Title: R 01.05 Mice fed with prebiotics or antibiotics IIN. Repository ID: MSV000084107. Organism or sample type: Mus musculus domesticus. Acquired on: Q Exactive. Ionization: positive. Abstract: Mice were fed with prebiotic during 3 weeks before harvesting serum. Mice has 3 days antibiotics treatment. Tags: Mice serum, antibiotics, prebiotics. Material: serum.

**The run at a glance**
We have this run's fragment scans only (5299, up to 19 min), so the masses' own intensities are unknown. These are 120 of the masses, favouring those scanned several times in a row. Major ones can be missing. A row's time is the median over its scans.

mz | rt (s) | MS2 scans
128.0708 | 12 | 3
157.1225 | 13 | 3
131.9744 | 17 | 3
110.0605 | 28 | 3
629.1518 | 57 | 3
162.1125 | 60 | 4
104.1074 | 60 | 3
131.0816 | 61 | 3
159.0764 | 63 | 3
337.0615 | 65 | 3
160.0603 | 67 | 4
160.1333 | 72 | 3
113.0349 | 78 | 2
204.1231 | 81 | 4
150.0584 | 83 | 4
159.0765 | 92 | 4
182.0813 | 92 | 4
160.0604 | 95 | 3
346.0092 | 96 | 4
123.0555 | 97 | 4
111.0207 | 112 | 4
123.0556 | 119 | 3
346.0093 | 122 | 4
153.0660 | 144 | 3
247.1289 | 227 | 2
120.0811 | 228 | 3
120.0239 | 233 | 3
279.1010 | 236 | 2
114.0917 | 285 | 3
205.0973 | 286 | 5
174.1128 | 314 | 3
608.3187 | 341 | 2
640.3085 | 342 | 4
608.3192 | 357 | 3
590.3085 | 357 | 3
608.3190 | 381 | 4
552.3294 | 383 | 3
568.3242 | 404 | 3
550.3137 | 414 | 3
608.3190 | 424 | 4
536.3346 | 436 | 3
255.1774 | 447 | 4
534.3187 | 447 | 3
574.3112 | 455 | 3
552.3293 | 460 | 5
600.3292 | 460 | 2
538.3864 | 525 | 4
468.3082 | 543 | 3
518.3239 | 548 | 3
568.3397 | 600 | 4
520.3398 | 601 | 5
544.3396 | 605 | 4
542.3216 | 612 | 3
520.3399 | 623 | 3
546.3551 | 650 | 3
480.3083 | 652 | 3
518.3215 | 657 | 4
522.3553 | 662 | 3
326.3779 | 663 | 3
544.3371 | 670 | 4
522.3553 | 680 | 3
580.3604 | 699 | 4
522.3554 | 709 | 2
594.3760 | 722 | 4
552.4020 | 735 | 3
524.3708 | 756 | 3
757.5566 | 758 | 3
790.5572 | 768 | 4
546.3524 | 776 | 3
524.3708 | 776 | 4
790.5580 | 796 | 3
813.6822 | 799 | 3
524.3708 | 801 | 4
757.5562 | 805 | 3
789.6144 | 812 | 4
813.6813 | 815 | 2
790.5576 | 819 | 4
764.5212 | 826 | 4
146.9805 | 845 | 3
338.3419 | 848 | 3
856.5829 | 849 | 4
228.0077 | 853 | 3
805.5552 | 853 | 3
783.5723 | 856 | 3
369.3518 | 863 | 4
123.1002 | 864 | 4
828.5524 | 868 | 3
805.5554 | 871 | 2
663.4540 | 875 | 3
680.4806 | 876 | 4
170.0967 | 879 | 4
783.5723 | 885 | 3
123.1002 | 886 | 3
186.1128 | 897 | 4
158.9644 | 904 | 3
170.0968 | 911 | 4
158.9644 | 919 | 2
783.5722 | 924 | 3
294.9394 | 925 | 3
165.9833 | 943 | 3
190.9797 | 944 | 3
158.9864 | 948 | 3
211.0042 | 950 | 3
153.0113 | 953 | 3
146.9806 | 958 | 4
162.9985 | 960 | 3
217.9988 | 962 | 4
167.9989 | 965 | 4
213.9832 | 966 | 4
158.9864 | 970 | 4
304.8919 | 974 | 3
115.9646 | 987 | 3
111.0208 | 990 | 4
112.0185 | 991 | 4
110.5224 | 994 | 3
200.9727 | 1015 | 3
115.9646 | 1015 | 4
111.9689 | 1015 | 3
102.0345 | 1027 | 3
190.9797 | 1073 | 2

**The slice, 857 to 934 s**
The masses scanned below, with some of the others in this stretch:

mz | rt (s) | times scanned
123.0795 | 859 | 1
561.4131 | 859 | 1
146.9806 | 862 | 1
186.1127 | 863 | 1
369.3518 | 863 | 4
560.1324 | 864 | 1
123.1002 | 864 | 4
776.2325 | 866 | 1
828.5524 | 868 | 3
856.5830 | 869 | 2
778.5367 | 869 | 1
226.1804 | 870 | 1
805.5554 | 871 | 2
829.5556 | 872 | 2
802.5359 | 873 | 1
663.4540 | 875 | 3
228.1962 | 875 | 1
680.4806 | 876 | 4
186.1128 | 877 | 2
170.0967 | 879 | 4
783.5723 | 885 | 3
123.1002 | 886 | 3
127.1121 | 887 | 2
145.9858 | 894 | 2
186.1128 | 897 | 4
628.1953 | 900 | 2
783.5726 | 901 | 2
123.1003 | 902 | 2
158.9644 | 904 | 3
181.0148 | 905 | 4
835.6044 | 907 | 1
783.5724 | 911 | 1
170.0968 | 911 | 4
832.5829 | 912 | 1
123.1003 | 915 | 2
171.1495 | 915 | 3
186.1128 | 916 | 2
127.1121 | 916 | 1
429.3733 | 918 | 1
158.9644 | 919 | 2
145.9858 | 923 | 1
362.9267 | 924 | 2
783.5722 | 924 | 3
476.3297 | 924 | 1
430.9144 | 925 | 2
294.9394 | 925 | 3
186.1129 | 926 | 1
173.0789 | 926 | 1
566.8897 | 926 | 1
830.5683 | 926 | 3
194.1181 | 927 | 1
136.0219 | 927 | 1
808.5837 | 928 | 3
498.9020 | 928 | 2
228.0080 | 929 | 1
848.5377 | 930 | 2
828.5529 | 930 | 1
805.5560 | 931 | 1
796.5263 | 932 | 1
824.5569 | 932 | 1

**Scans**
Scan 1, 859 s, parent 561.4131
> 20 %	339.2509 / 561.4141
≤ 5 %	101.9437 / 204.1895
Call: Ion formula probably C32H58NaO6+.
Assigned peaks: 561.4141 precursor; 339.2509 C18H36NaO4+

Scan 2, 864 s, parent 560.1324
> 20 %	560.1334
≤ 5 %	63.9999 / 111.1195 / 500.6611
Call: Ion formula probably C28H22F4NO7+.

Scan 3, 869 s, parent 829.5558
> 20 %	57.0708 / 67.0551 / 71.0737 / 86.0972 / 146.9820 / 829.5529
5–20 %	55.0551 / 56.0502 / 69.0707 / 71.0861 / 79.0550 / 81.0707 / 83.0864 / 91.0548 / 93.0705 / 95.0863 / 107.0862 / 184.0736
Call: A weak lead: PC 38:6, C46H80NO8P, [M+Na]+. The selected precursor is its M+1 isotope peak.

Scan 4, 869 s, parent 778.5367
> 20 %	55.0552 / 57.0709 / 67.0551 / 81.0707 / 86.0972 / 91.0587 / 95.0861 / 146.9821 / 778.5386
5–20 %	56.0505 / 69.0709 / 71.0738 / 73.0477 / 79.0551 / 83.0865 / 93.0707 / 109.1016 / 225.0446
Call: Ion formula probably C42H78NNaO8P+.
Assigned peaks: 778.5386 precursor; 146.9821 C2H5NaO4P+; 109.1016 C8H13+; 95.0861 C7H11+; 93.0707 C7H9+; 86.0972 C5H12N+; 83.0865 C6H11+; 81.0707 C6H9+; 79.0551 C6H7+; 69.0709 C5H9+; 67.0551 C5H7+; 57.0709 C4H9+; 56.0505 C3H6N+; 55.0552 C4H7+

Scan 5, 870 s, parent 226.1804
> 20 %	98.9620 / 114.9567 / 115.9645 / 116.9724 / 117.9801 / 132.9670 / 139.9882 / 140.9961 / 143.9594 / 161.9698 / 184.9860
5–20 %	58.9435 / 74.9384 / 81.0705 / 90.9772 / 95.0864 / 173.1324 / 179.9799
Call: Ion formula probably C13H24NO2+. The call may need more than this one scan. Some main peaks are unassigned, so the spectrum may be mixed.

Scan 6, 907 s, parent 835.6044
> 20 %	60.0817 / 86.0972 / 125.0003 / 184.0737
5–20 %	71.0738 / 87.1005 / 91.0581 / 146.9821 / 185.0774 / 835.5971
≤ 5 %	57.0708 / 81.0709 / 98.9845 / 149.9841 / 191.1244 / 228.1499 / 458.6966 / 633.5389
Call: [M+H]+ of PC 40:6, C48H84NO8P. The selected precursor is its M+1 isotope peak.

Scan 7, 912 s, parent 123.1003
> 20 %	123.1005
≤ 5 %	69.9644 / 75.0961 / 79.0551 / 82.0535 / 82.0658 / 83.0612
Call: Mass differences fit CH4S to 75.0961. No confident formula. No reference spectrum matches.

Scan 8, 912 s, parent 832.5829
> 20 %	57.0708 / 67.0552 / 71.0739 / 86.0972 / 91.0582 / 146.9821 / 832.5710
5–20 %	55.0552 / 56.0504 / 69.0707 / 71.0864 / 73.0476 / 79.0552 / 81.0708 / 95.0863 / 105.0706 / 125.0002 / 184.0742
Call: Likely formula C46H84NO8P ([M+Na]+, ion C46H84NNaO8P+). Class: Glycerophospholipids.
Assigned peaks: 146.9821 C2H5NaO4P+; 105.0706 C8H9+; 95.0863 C7H11+; 86.0972 C5H12N+; 81.0708 C6H9+; 79.0552 C6H7+; 71.0864 C5H11+; 69.0707 C5H9+; 67.0552 C5H7+; 57.0708 C4H9+; 56.0504 C3H6N+; 55.0552 C4H7+

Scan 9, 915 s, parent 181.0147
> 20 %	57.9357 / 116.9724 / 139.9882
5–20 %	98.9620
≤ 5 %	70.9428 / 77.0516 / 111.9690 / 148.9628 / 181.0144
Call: Likely inorganic or metal-containing ion.

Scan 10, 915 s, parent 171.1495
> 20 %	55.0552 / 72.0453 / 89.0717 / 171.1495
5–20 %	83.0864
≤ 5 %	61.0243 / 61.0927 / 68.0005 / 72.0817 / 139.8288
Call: Likely formula C9H18N2O ([M+H]+, ion C9H19N2O+).
Assigned peaks: 171.1495 precursor; 89.0717 C3H9N2O+ loss of C6H10; 83.0864 C6H11+ loss of C3H8N2O; 72.0453 C3H6NO+ loss of C6H13N; 55.0552 C4H7+
Structure candidates for C9H18N2O [M+H]+, most likely first: 3-Cyclohexyl-1,1-dimethylurea, CN(C)C(=O)NC1CCCCC1 28%; other 72%

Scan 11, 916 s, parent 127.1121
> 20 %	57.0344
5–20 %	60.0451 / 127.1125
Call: Likely formula C8H14O ([M+H]+, ion C8H15O+). A better scan would help confirm this.
Assigned peaks: 127.1125 precursor; 57.0344 C3H5O+ loss of C5H10

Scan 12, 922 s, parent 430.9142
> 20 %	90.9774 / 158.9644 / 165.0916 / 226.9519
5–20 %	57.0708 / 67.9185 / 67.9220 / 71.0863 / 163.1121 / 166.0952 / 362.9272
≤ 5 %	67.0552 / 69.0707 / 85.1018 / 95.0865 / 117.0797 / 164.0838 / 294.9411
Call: Likely salt cluster ion.

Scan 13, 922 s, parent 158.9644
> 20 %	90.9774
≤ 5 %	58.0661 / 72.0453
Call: Likely salt cluster ion. A better scan would help confirm this.

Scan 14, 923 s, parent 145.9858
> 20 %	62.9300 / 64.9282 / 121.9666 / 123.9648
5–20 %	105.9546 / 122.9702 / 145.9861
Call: Likely inorganic or metal-containing ion.

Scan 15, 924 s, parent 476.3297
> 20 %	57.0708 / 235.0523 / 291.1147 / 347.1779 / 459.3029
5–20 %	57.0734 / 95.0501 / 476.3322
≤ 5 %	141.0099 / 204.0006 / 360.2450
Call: [M+NH4]+ of C28H43O3P; best candidate, uncertain: bis(2,4-ditert-butylphenyl) hydrogen phosphite, CC(C)(C)c1ccc(OP(O)Oc2ccc(C(C)(C)C)cc2C(C)(C)C)c(C(C)(C)C)c1.
Assigned peaks: 476.3322 precursor; 459.3029 C28H44O3P+ loss of NH3; 347.1779 C20H28O3P+; 291.1147 C16H20O3P+; 235.0523 C12H12O3P+; 57.0708 C4H9+
Structure candidates for C28H43O3P [M+NH4]+, most likely first: bis(2,4-ditert-butylphenyl) hydrogen phosphite, CC(C)(C)c1ccc(OP(O)Oc2ccc(C(C)(C)C)cc2C(C)(C)C)c(C(C)(C)C)c1 51%; other 49%

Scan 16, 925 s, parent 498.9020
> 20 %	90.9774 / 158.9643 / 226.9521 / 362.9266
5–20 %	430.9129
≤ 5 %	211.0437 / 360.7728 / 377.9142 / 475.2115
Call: Likely salt cluster ion.

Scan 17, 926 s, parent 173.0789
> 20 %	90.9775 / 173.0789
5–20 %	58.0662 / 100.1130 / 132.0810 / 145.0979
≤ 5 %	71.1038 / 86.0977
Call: No confident formula. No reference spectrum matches.

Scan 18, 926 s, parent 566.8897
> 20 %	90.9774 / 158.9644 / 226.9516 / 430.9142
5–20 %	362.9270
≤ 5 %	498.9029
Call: Likely salt cluster ion.

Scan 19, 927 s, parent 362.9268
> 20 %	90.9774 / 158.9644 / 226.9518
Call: Likely salt cluster ion.

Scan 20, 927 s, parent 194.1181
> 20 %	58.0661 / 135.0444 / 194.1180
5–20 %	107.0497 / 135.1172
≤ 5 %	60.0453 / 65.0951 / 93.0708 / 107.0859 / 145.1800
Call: [M]+ of C11H16NO2; best candidate, uncertain: (4-carboxyphenyl)methyl-trimethylazanium, C[N+](C)(C)Cc1ccc(C(=O)O)cc1.
Assigned peaks: 194.1180 precursor; 135.1172 C10H15+ loss of CHNO2; 135.0444 C8H7O2+ loss of C3H9N; 107.0859 C8H11+ loss of C3H5NO2; 107.0497 C7H7O+ loss of C4H9NO; 93.0708 C7H9+; 60.0453 C2H6NO+; 58.0661 C3H8N+
Structure candidates for C11H16NO2 [M]+, most likely first: (4-carboxyphenyl)methyl-trimethylazanium, C[N+](C)(C)Cc1ccc(C(=O)O)cc1 56%; (3-carboxyphenyl)methyl-trimethylazanium, C[N+](C)(C)Cc1cccc(C(=O)O)c1 6%; other 38%

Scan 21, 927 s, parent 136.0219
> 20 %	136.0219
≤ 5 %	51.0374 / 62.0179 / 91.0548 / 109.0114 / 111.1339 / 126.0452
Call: Ion formula probably C7H6NS+.

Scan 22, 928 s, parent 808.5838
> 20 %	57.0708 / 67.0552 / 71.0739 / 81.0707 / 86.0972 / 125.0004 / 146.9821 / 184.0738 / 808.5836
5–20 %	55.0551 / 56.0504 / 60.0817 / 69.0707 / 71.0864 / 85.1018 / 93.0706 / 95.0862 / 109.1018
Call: Ion formula probably C44H84NNaO8P+.
Assigned peaks: 808.5836 precursor; 146.9821 C2H5NaO4P+; 109.1018 C8H13+; 95.0862 C7H11+; 93.0706 C7H9+; 86.0972 C5H12N+; 85.1018 C6H13+; 81.0707 C6H9+; 71.0864 C5H11+; 69.0707 C5H9+; 67.0552 C5H7+; 60.0817 C3H10N+; 57.0708 C4H9+; 56.0504 C3H6N+; 55.0551 C4H7+

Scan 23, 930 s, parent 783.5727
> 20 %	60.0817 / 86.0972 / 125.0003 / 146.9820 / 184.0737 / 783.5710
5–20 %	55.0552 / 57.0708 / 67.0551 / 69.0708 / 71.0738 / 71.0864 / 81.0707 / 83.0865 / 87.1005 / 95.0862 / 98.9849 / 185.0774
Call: Ion formula probably C42H82NNaO8P+. The selected precursor is its M+1 isotope peak.

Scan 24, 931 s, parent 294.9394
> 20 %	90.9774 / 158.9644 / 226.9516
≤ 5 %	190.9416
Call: Likely salt cluster ion.

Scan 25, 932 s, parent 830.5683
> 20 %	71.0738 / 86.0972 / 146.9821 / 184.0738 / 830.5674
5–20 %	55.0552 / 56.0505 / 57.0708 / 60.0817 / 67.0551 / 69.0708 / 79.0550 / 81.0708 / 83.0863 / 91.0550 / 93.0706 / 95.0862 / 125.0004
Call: Probably PC 38:5, C46H82NO8P, as [M+Na]+.
Assigned peaks: 830.5674 precursor; 146.9821 C2H5NaO4P+; 95.0862 C7H11+; 93.0706 C7H9+; 91.0550 C7H7+; 86.0972 C5H12N+; 83.0863 C6H11+; 81.0708 C6H9+; 79.0550 C6H7+; 69.0708 C5H9+; 67.0551 C5H7+; 60.0817 C3H10N+; 57.0708 C4H9+; 56.0505 C3H6N+; 55.0552 C4H7+

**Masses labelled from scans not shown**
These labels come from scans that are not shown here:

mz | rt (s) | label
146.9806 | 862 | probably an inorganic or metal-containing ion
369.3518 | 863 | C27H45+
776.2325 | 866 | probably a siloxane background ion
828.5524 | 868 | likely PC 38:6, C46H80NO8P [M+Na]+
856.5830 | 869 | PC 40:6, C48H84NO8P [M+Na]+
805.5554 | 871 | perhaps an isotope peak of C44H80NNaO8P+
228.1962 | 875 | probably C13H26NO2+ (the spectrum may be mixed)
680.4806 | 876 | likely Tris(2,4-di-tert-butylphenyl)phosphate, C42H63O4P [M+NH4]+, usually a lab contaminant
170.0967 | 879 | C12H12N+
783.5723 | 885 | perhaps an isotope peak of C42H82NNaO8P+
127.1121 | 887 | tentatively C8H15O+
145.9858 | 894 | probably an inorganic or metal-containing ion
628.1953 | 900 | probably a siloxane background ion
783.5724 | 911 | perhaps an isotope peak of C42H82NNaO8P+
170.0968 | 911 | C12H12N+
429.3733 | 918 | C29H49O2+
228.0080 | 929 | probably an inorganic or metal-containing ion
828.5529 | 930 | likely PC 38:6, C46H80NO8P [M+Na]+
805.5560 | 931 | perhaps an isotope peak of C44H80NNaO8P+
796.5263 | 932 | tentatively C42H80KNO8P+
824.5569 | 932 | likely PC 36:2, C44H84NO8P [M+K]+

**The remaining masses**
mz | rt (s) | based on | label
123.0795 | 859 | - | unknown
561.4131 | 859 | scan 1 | tentatively C32H58NaO6+
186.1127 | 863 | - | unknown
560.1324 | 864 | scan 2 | tentatively C28H22F4NO7+
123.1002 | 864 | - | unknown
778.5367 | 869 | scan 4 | tentatively C42H78NNaO8P+
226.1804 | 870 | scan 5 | tentatively C13H24NO2+ (the spectrum may be mixed)
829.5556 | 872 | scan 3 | perhaps an isotope peak of C46H80NNaO8P+
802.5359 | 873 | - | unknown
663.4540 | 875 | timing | probably [M+H]+ of the molecule that gives 680.4806 (likely Tris(2,4-di-tert-butylphenyl)phosphate), usually a lab contaminant
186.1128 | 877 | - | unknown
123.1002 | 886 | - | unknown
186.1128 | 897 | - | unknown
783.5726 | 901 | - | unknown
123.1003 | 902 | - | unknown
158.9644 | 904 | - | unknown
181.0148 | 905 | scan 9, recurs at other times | probably an inorganic or metal-containing ion (perhaps background, or a peak's tail)
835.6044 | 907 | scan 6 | perhaps an isotope peak of C48H85NO8P+
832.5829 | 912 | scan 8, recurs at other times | probably C46H84NO8P [M+Na]+ (perhaps background, or a peak's tail)
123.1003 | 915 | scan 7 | unknown
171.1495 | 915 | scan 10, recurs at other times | probably C9H18N2O [M+H]+ (perhaps background, or a peak's tail)
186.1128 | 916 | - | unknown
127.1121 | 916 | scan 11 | probably C8H14O [M+H]+
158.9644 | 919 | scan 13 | probably a salt cluster ion
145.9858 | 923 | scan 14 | probably an inorganic or metal-containing ion
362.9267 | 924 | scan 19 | probably a salt cluster ion
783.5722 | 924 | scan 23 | perhaps an isotope peak of C42H82NNaO8P+
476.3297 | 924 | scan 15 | tentatively bis(2,4-ditert-butylphenyl) hydrogen phosphite, C28H43O3P [M+NH4]+, usually a lab contaminant
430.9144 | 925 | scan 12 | probably a salt cluster ion
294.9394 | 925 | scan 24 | probably a salt cluster ion
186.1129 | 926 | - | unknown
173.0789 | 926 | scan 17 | unknown
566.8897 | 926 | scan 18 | probably a salt cluster ion
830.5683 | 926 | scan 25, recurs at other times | likely PC 38:5, C46H82NO8P [M+Na]+ (perhaps background, or a peak's tail)
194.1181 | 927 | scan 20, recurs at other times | tentatively (4-carboxyphenyl)methyl-trimethylazanium, C11H16NO2 [M]+, usually a lab contaminant (perhaps background, or a peak's tail)
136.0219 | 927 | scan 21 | tentatively C7H6NS+
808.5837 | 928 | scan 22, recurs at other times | tentatively C44H84NNaO8P+ (perhaps background, or a peak's tail)
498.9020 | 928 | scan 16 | probably a salt cluster ion
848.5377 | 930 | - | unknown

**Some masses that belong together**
- At 876 s, 2 masses probably come from one molecule, likely Tris(2,4-di-tert-butylphenyl)phosphate (C42H63O4P), usually a lab contaminant: 680.4806 [M+NH4]+ and 663.4540 [M+H]+.